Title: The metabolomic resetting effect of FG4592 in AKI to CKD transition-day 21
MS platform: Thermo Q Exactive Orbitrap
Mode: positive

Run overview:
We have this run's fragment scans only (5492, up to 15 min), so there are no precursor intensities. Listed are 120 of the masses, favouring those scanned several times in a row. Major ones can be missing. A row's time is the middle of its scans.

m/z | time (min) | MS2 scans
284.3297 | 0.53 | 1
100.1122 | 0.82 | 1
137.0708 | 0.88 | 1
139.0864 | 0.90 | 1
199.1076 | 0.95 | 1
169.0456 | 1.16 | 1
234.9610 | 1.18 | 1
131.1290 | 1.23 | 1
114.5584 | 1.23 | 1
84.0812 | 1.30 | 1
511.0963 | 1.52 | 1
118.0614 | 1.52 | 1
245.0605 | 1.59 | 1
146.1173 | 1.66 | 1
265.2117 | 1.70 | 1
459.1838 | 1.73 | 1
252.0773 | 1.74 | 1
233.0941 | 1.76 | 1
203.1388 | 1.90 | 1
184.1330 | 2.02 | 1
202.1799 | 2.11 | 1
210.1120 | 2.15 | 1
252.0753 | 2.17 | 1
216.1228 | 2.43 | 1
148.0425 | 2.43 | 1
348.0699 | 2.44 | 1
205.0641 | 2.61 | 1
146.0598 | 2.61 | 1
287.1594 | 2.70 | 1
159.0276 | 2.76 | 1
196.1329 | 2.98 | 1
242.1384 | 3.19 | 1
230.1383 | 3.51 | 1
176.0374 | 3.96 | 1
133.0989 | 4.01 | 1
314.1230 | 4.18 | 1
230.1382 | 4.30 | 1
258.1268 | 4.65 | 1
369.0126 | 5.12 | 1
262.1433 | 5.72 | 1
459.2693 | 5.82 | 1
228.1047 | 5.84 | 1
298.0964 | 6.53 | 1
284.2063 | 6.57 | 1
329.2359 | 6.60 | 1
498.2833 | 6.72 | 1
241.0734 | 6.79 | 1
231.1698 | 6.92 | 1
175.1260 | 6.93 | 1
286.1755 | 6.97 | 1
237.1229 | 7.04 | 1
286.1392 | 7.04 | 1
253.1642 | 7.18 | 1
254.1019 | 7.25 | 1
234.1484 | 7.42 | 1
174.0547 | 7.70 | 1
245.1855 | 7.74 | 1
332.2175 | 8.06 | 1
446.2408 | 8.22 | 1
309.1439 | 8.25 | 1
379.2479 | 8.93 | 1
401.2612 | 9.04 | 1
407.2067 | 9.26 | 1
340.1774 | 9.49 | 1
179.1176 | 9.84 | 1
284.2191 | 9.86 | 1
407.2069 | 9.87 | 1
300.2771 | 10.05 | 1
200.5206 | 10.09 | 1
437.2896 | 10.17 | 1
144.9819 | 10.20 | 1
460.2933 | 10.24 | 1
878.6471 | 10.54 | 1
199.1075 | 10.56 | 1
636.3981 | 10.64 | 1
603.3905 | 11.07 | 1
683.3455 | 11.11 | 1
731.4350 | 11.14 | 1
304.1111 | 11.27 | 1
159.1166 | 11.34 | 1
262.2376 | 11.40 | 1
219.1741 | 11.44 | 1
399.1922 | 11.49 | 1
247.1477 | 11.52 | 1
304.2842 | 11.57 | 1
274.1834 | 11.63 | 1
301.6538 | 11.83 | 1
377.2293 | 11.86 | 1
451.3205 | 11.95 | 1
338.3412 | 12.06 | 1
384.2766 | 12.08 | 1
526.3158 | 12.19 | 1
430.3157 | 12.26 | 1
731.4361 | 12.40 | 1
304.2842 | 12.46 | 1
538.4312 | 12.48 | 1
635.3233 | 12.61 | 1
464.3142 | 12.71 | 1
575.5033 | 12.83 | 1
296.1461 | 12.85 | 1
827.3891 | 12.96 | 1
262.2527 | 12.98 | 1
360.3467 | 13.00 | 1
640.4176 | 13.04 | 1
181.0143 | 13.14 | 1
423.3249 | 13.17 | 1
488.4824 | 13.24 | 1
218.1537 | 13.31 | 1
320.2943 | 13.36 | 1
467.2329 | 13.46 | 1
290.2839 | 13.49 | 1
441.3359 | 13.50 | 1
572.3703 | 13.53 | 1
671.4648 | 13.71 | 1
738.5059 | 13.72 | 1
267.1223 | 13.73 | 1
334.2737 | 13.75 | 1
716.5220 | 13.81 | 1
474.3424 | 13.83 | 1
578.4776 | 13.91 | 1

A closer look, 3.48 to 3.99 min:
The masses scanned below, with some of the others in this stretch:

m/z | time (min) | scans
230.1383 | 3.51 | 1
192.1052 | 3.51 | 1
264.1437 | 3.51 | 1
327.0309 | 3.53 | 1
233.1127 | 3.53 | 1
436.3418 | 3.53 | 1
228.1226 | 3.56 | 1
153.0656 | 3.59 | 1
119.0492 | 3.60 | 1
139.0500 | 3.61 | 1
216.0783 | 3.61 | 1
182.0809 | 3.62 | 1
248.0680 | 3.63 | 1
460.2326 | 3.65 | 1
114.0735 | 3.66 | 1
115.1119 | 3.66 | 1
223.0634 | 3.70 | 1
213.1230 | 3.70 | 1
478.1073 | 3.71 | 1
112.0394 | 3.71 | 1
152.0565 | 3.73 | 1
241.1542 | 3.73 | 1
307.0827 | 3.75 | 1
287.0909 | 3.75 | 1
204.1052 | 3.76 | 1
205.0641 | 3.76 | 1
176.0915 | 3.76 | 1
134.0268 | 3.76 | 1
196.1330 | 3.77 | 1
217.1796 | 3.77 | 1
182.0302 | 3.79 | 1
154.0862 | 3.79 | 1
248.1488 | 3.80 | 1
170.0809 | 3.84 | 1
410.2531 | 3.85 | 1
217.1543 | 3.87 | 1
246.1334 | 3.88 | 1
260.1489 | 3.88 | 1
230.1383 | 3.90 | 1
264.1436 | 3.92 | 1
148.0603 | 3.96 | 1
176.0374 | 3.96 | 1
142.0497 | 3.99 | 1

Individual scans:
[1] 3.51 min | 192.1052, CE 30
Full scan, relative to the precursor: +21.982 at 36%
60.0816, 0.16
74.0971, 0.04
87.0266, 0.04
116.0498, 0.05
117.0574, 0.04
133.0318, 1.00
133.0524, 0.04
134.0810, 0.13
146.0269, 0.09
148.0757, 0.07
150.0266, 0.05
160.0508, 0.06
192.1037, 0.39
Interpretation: Best ion formula, uncertain: C8H18NO2S+.
Assigned peaks: m/z 60.0816 C3H10N+ (C5H8O2S lost); m/z 87.0266 C4H7S+ (C4H11NO2 lost); m/z 133.0318 C5H9O2S+ (C3H9N lost); m/z 192.1037 C8H18NO2S+ (precursor)

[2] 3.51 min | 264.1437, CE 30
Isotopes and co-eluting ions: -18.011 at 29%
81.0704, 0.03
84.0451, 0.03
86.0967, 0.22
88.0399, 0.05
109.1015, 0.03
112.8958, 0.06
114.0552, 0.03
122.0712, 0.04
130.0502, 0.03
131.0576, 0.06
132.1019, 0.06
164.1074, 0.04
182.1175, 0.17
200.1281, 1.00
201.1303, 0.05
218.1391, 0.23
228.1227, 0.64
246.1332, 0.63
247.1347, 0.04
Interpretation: C11H22NO6+; most likely C11H21NO6 as [M+H]+. No structure assigned.
Chance of each structure for C11H21NO6 [M+H]+: 19% CC(C)CC(NCC(=O)C(O)C(O)CO)C(=O)O; 6% CC(C)CC(NCC1(O)OCC(O)C1O)C(=O)O (in silico); 75% other
Assigned peaks: m/z 86.0967 C5H12N+ (C6H10O6 lost); m/z 88.0399 C3H6NO2+ (C8H16O4 lost); m/z 132.1019 C6H14NO2+ (C5H8O4 lost); m/z 182.1175 C10H16NO2+; m/z 200.1281 C10H18NO3+ (CH2O2 + H2O lost); m/z 218.1391 C10H20NO4+ (CH2O2 lost); m/z 228.1227 C11H18NO4+ (2 H2O lost)

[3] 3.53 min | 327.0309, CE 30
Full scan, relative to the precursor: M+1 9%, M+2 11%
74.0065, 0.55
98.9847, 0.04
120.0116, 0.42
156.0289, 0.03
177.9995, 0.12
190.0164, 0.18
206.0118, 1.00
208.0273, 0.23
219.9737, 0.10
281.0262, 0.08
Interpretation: C9H15N2O7S2+; most likely C9H14N2O7S2 as [M+H]+. No structure assigned.
Chance of each structure for C9H14N2O7S2 [M+H]+: 8% NC(CSSCC(NC(=O)CC(=O)O)C(=O)O)C(=O)O (in silico); 7% NC(CSSCC(N)C(=O)OCC(=O)C(=O)O)C(=O)O (in silico); 85% other
Assigned peaks: m/z 74.0065 C2H4NS+; m/z 120.0116 C3H6NO2S+; m/z 190.0164 C6H8NO4S+ (C3H7NO3S lost); m/z 206.0118 C6H8NO5S+ (C3H7NO2S lost); m/z 208.0273 C6H10NO5S+ (C3H5NO2S lost); m/z 219.9737 C6H6NO4S2+ (C3H9NO3 lost); m/z 281.0262 C8H13N2O5S2+ (CH2O2 lost)

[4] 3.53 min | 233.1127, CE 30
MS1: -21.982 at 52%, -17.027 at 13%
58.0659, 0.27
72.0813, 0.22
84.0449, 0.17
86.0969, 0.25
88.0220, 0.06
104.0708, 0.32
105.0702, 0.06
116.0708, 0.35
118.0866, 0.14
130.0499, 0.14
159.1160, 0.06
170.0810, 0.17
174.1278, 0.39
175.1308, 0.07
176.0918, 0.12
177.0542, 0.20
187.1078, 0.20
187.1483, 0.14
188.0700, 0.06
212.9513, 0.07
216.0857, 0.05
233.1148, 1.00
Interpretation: Best ion formula, uncertain: C9H17N2O5+.
Assigned peaks: m/z 58.0659 C3H8N+ (C6H9NO5 lost); m/z 72.0813 C4H10N+ (C5H7NO5 lost); m/z 84.0449 C4H6NO+ (C5H11NO4 lost); m/z 86.0969 C5H12N+ (C4H5NO5 lost); m/z 104.0708 C4H10NO2+ (C5H7NO3 lost); m/z 105.0702 C8H9+; m/z 116.0708 C5H10NO2+ (C4H7NO3 lost); m/z 118.0866 C5H12NO2+ (C4H5NO3 lost); m/z 130.0499 C5H8NO3+ (C4H9NO2 lost); m/z 170.0810 C8H12NO3+ (CH5NO2 lost); m/z 176.0918 C7H14NO4+ (C2H3NO lost); m/z 187.1078 C8H15N2O3+ (CH2O2 lost); m/z 233.1148 C9H17N2O5+ (precursor)

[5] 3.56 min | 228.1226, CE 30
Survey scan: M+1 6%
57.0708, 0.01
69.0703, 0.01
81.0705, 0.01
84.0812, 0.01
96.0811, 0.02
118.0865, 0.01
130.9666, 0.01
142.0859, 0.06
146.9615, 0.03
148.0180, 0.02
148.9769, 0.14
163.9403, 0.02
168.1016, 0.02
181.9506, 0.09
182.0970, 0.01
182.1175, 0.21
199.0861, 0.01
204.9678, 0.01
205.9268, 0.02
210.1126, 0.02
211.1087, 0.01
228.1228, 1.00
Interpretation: The ion is C11H18NO4+. May be an in-source fragment.
Assigned peaks: m/z 57.0708 C4H9+ (C7H9NO4 lost); m/z 69.0703 C5H9+ (C6H9NO4 lost); m/z 81.0705 C6H9+ (C5H9NO4 lost); m/z 84.0812 C5H10N+ (C6H8O4 lost); m/z 96.0811 C6H10N+ (C5H8O4 lost); m/z 118.0865 C5H12NO2+ (C6H6O2 lost); m/z 142.0859 C7H12NO2+ (C4H6O2 lost); m/z 168.1016 C9H14NO2+ (C2H4O2 lost); m/z 182.1175 C10H16NO2+ (CH2O2 lost); m/z 210.1126 C11H16NO3+ (H2O lost); m/z 228.1228 C11H18NO4+ (precursor)

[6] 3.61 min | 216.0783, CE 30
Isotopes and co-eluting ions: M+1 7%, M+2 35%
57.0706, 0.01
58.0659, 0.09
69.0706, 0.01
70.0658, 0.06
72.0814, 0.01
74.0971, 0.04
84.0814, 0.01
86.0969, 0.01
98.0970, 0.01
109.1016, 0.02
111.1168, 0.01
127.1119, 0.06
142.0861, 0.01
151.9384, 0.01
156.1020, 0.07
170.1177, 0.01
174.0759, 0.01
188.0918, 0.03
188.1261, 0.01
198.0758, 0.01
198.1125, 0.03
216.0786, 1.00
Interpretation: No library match. No formula scored well. Fragments with one fitting formula: 156.1020 C8H14NO2+, 127.1119 C8H15O+, 111.1168 C8H15+, 109.1016 C8H13+, 98.0970 C6H12N+, 86.0969 C5H12N+, 84.0814 C5H10N+, 74.0971 C4H12N+, 72.0814 C4H10N+, 70.0658 C4H8N+, 69.0706 C5H9+, 58.0659 C3H8N+, 57.0706 C4H9+. Commonly read as 70.0658 (proline immonium), though other structures fit.

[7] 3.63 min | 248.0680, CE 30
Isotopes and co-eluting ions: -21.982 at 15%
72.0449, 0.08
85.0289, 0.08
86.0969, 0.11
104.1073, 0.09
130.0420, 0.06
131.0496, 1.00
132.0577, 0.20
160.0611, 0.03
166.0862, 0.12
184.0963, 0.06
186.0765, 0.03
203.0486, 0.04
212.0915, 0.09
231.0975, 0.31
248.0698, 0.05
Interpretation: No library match. No formula scored well. Fragments with one fitting formula: 104.1073 C5H14NO+, 86.0969 C5H12N+, 85.0289 C4H5O2+, 72.0449 C3H6NO+.

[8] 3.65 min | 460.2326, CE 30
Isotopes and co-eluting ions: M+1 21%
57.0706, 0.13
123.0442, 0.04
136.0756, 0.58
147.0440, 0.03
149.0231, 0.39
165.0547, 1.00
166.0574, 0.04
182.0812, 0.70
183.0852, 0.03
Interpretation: The ion is best explained as C25H34NO7+.
Assigned peaks: m/z 57.0706 C4H9+; m/z 123.0442 C7H7O2+; m/z 149.0231 C8H5O3+; m/z 165.0547 C9H9O3+; m/z 182.0812 C9H12NO3+

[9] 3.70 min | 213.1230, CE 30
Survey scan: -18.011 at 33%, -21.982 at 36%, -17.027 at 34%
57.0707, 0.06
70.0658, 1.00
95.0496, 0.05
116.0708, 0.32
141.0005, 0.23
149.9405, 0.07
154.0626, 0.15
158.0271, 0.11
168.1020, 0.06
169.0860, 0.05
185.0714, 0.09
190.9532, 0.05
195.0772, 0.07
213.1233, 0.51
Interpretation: C10H17N2O3+; most likely C10H16N2O3 as [M+H]+. No structure assigned. A better scan would help confirm this.
Chance of each structure for C10H16N2O3 [M+H]+: 21% Pro-Pro, O=C(O)C1CCCN1C(=O)C1CCCN1; 5% 1-(2-aminopent-4-enoyl)pyrrolidine-2-carboxylic acid, C=CCC(N)C(=O)N1CCCC1C(=O)O; 74% other
Assigned peaks: m/z 57.0707 C4H9+ (C6H8N2O3 lost); m/z 70.0658 C4H8N+ (C6H9NO3 lost); m/z 95.0496 C6H7O+ (C4H10N2O2 lost); m/z 116.0708 C5H10NO2+ (C5H7NO lost); m/z 154.0626 C8H10O3+•; m/z 168.1020 C9H14NO2+ (CH3NO lost); m/z 169.0860 C9H13O3+ (CH4N2 lost); m/z 213.1233 C10H17N2O3+ (precursor)

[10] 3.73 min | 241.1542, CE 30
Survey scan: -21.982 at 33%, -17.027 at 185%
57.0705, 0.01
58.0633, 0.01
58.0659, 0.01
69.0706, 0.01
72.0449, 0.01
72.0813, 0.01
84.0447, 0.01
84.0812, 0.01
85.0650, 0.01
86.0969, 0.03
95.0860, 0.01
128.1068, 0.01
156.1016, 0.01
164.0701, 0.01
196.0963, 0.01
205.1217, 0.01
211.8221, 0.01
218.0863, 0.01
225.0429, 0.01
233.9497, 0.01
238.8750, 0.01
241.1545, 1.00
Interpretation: The ion is C12H21N2O3+.
Assigned peaks: m/z 57.0705 C4H9+ (C8H12N2O3 lost); m/z 58.0659 C3H8N+ (C9H13NO3 lost); m/z 69.0706 C5H9+ (C7H12N2O3 lost); m/z 72.0449 C3H6NO+ (C9H15NO2 lost); m/z 72.0813 C4H10N+ (C8H11NO3 lost); m/z 84.0447 C4H6NO+ (C8H15NO2 lost); m/z 84.0812 C5H10N+ (C7H11NO3 lost); m/z 85.0650 C5H9O+ (C7H12N2O2 lost); m/z 86.0969 C5H12N+ (C7H9NO3 lost); m/z 95.0860 C7H11+ (C5H10N2O3 lost); m/z 128.1068 C7H14NO+ (C5H7NO2 lost); m/z 156.1016 C8H14NO2+ (C4H7NO lost); m/z 164.0701 C9H10NO2+; m/z 196.0963 C10H14NO3+ (C2H7N lost); m/z 241.1545 C12H21N2O3+ (precursor)

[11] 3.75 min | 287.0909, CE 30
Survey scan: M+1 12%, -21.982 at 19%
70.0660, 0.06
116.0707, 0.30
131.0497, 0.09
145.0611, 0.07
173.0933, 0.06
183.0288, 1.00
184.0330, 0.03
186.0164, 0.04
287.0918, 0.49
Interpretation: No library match. No formula scored well. Fragments with one fitting formula: 145.0611 C5H9N2O3+, 116.0707 C5H10NO2+.

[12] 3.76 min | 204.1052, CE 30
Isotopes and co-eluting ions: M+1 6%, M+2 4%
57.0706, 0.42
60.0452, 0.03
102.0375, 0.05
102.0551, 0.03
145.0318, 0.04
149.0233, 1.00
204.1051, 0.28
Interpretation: Best ion formula, uncertain: C9H18NO2S+. This spectrum alone may not be enough to confirm it. Some main peaks are unassigned, so the spectrum may be mixed.

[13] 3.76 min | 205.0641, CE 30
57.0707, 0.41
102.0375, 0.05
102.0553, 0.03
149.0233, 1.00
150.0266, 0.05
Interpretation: Best ion formula, uncertain: C7H13N2O3S+. This spectrum alone may not be enough to confirm it. Some main peaks are unassigned, so the spectrum may be mixed. The spectrum may be mixed.

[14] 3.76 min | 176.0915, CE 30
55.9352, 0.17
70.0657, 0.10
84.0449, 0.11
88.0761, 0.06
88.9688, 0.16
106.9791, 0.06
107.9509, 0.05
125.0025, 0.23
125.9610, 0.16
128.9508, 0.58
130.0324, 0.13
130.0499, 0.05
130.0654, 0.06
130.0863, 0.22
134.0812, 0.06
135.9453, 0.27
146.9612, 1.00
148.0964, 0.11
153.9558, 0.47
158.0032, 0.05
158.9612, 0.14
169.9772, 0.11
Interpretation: C7H14NO4+; most likely C7H13NO4 as [M+H]+. No structure assigned. Some main peaks are unassigned, so the spectrum may be mixed. The spectrum may be mixed.

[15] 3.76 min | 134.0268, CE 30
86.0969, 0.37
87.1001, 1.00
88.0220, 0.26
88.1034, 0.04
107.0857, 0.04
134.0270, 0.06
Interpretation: The ion is C4H8NO2S+. Some main peaks are unassigned, so the spectrum may be mixed. The spectrum may be mixed.

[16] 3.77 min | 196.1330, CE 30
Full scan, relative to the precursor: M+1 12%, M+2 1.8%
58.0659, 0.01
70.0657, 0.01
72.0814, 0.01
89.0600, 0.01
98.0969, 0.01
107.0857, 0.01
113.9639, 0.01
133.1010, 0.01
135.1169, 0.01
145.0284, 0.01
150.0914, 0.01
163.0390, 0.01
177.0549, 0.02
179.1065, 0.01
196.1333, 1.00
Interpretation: The ion is C11H18NO2+.
Assigned peaks: m/z 58.0659 C3H8N+ (C8H10O2 lost); m/z 70.0657 C4H8N+ (C7H10O2 lost); m/z 72.0814 C4H10N+ (C7H8O2 lost); m/z 98.0969 C6H12N+ (C5H6O2 lost); m/z 107.0857 C8H11+ (C3H7NO2 lost); m/z 133.1010 C10H13+ (CH5NO2 lost); m/z 135.1169 C10H15+ (CH3NO2 lost); m/z 150.0914 C9H12NO+ (C2H6O lost); m/z 179.1065 C11H15O2+ (NH3 lost); m/z 196.1333 C11H18NO2+ (precursor)

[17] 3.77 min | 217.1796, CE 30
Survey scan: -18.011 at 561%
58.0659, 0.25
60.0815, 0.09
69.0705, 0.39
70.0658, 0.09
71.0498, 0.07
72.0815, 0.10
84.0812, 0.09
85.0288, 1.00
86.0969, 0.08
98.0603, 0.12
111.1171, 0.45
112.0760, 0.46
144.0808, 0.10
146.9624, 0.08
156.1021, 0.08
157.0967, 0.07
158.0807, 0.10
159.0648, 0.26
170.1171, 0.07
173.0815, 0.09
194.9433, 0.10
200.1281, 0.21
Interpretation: C12H25O3+; most likely C12H24O3 as [M+H]+. No structure assigned.
Assigned peaks: m/z 69.0705 C5H9+ (C7H16O3 lost); m/z 71.0498 C4H7O+ (C8H18O2 lost); m/z 85.0288 C4H5O2+; m/z 111.1171 C8H15+ (C4H10O3 lost)

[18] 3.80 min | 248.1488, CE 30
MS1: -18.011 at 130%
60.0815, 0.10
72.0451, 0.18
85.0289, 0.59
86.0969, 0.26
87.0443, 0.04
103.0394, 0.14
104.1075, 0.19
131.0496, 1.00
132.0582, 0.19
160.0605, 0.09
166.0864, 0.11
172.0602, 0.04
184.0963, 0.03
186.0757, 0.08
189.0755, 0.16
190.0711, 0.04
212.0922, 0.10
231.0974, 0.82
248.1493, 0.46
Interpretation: acylcarnitine; CAR 4:0;O; C11H21NO5; [M+H]+. The places of the oxygens and of any double bond are not determined.
Assigned peaks: m/z 60.0815 C3H10N+ (C8H12O5 lost); m/z 72.0451 C3H6NO+ (C8H16O4 lost); m/z 85.0289 C4H5O2+ (C7H17NO3 lost); m/z 86.0969 C5H12N+ (C6H10O5 lost); m/z 103.0394 C4H7O3+ (C7H15NO2 lost); m/z 104.1075 C5H14NO+ (C6H8O4 lost); m/z 131.0496 C9H7O+; m/z 132.0582 C9H8O+•; m/z 160.0605 C6H10NO4+ (C5H12O lost); m/z 166.0864 C9H12NO2+; m/z 186.0757 C8H12NO4+; m/z 189.0755 C8H13O5+ (C3H9N lost); m/z 248.1493 C11H22NO5+ (precursor)

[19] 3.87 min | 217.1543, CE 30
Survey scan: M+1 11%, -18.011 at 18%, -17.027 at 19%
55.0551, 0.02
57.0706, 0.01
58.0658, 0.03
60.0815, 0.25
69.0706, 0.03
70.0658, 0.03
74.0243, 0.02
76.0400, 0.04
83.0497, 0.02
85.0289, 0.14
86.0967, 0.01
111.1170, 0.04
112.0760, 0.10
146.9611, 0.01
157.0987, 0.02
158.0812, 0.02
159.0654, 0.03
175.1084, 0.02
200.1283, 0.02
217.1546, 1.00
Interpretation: The ion is C10H21N2O3+.
Assigned peaks: m/z 55.0551 C4H7+ (C6H14N2O3 lost); m/z 58.0658 C3H8N+ (C7H13NO3 lost); m/z 60.0815 C3H10N+ (C7H11NO3 lost); m/z 69.0706 C5H9+ (C5H12N2O3 lost); m/z 70.0658 C4H8N+ (C6H13NO3 lost); m/z 74.0243 C2H4NO2+ (C8H17NO lost); m/z 76.0400 C2H6NO2+ (C8H15NO lost); m/z 83.0497 C5H7O+ (C5H14N2O2 lost); m/z 85.0289 C4H5O2+ (C6H16N2O lost); m/z 111.1170 C8H15+ (C2H6N2O3 lost); m/z 112.0760 C6H10NO+ (C4H11NO2 lost); m/z 158.0812 C7H12NO3+ (C3H9N lost); m/z 175.1084 C7H15N2O3+ (C3H6 lost); m/z 200.1283 C10H18NO3+ (NH3 lost); m/z 217.1546 C10H21N2O3+ (precursor)

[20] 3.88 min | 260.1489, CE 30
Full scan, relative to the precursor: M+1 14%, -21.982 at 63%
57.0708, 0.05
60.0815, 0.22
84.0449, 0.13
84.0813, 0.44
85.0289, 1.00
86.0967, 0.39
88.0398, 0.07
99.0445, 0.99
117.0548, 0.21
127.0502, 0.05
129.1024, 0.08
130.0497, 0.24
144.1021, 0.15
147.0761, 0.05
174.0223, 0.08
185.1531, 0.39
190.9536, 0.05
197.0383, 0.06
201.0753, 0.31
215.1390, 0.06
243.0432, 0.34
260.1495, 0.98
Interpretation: acylcarnitine; CAR 5:1;O; C12H21NO5; [M+H]+.
Assigned peaks: m/z 57.0708 C4H9+; m/z 60.0815 C3H10N+; m/z 84.0449 C4H6NO+ (C8H16O4 lost); m/z 84.0813 C5H10N+ (C7H12O5 lost); m/z 85.0289 C4H5O2+ (C8H17NO3 lost); m/z 86.0967 C5H12N+ (C7H10O5 lost); m/z 88.0398 C3H6NO2+ (C9H16O3 lost); m/z 99.0445 C5H7O2+ (C7H15NO3 lost); m/z 117.0548 C5H9O3+ (C7H13NO2 lost); m/z 130.0497 C5H8NO3+ (C7H14O2 lost); m/z 144.1021 C7H14NO2+ (C5H8O3 lost); m/z 185.1531 C11H21O2+ (CHNO3 lost); m/z 201.0753 C9H13O5+ (C3H9N lost); m/z 260.1495 C12H22NO5+ (precursor)

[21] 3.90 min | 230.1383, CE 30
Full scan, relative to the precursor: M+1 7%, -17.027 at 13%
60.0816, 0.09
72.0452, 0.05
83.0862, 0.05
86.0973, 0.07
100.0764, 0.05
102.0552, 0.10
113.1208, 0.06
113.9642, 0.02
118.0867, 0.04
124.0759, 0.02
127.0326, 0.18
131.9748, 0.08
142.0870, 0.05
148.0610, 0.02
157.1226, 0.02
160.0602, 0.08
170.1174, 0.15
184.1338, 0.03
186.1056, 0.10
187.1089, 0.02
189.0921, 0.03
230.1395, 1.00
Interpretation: Best ion formula, uncertain: C11H20NO4+.
Assigned peaks: m/z 60.0816 C3H10N+ (C8H10O4 lost); m/z 72.0452 C3H6NO+ (C8H14O3 lost); m/z 83.0862 C6H11+ (C5H9NO4 lost); m/z 86.0973 C5H12N+ (C6H8O4 lost); m/z 100.0764 C5H10NO+ (C6H10O3 lost); m/z 102.0552 C4H8NO2+ (C7H12O2 lost); m/z 118.0867 C5H12NO2+ (C6H8O2 lost); m/z 124.0759 C7H10NO+ (C4H10O3 lost); m/z 142.0870 C7H12NO2+ (C4H8O2 lost); m/z 148.0610 C5H10NO4+ (C6H10 lost); m/z 157.1226 C9H17O2+ (C2H3NO2 lost); m/z 160.0602 C6H10NO4+ (C5H10 lost); m/z 170.1174 C9H16NO2+ (C2H4O2 lost); m/z 184.1338 C10H18NO2+ (CH2O2 lost); m/z 230.1395 C11H20NO4+ (precursor)

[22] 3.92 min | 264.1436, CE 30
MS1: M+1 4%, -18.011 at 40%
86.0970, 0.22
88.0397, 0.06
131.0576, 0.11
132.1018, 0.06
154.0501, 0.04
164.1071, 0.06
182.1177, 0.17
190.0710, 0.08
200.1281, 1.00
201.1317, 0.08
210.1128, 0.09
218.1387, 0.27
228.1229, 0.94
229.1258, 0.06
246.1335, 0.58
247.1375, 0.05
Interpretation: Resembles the [M+H]+ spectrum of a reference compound (CC(C)CC(NC(C=O)C(O)C(O)C(O)CO)C(=O)O, m/z 294.1547); the precursor differs by -CH2O. That gives C11H21NO6 ([M+H]+). Treat the relationship as a lead only.
Assigned peaks: m/z 86.0970 C5H12N+ (C6H10O6 lost); m/z 88.0397 C3H6NO2+ (C8H16O4 lost); m/z 132.1018 C6H14NO2+ (C5H8O4 lost); m/z 164.1071 C10H14NO+; m/z 182.1177 C10H16NO2+; m/z 190.0710 C7H12NO5+ (C4H10O lost); m/z 200.1281 C10H18NO3+ (CH2O2 + H2O lost); m/z 210.1128 C11H16NO3+ (3 H2O lost); m/z 218.1387 C10H20NO4+ (CH2O2 lost); m/z 228.1229 C11H18NO4+ (2 H2O lost); m/z 246.1335 C11H20NO5+ (H2O lost)

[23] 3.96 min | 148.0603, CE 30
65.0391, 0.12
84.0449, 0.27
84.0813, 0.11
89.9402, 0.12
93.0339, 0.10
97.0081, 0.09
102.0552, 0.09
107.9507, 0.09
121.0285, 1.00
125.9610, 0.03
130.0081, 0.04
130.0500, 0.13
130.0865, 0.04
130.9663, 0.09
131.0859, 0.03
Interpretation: The ion is C5H10NO4+. Some main peaks are unassigned, so the spectrum may be mixed. The spectrum may be mixed.

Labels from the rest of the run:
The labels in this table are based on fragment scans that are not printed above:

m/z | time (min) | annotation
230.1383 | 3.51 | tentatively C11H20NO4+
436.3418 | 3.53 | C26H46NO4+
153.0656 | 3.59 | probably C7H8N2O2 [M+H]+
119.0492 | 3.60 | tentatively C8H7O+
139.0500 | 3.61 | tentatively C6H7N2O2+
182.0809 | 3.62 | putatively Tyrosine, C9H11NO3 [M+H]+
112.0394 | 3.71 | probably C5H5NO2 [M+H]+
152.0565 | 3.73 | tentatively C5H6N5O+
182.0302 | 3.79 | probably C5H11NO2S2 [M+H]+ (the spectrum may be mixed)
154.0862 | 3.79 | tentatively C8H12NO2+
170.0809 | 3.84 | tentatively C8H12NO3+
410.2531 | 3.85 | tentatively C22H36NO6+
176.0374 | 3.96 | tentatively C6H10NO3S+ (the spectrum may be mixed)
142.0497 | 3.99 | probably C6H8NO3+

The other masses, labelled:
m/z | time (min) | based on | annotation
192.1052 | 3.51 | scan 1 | tentatively C8H18NO2S+
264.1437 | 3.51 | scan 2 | probably C11H21NO6 [M+H]+
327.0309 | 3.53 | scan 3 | probably C9H14N2O7S2 [M+H]+
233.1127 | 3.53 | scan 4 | tentatively C9H17N2O5+
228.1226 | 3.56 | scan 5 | probably C11H18NO4+
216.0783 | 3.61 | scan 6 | unknown
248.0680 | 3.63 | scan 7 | unknown
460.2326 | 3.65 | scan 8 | C25H34NO7+
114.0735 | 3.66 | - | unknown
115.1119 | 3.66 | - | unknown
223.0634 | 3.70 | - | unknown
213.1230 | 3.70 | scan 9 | probably C10H16N2O3 [M+H]+
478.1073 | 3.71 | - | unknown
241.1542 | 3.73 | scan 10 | C12H21N2O3+
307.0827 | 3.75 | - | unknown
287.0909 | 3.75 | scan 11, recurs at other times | unknown (perhaps background, or a peak's tail)
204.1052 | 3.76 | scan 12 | tentatively C9H18NO2S+ (the spectrum may be mixed)
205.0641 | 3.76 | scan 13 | tentatively C7H13N2O3S+ (the spectrum may be mixed)
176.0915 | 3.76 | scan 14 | probably C7H13NO4 [M+H]+ (the spectrum may be mixed)
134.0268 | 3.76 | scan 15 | probably C4H8NO2S+ (the spectrum may be mixed)
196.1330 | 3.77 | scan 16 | C11H18NO2+
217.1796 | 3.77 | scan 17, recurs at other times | probably C12H24O3 [M+H]+ (perhaps background, or a peak's tail)
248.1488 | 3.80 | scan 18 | CAR 4:0;O, C11H21NO5 [M+H]+
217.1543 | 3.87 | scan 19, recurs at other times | C10H21N2O3+ (perhaps background, or a peak's tail)
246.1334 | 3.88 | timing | probably [M+H-H2O]+ of the molecule that gives 264.1436 (C11H21NO6)
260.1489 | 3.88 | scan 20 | CAR 5:1;O, C12H21NO5 [M+H]+
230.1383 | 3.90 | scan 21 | tentatively C11H20NO4+
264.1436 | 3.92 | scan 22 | probably C11H21NO6 [M+H]+
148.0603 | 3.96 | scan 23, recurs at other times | probably C5H10NO4+ (the spectrum may be mixed) (perhaps background, or a peak's tail)

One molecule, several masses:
- At 3.92 min, 2 masses probably come from one molecule, C11H21NO6: 264.1436 [M+H]+ and 246.1334 [M+H-H2O]+.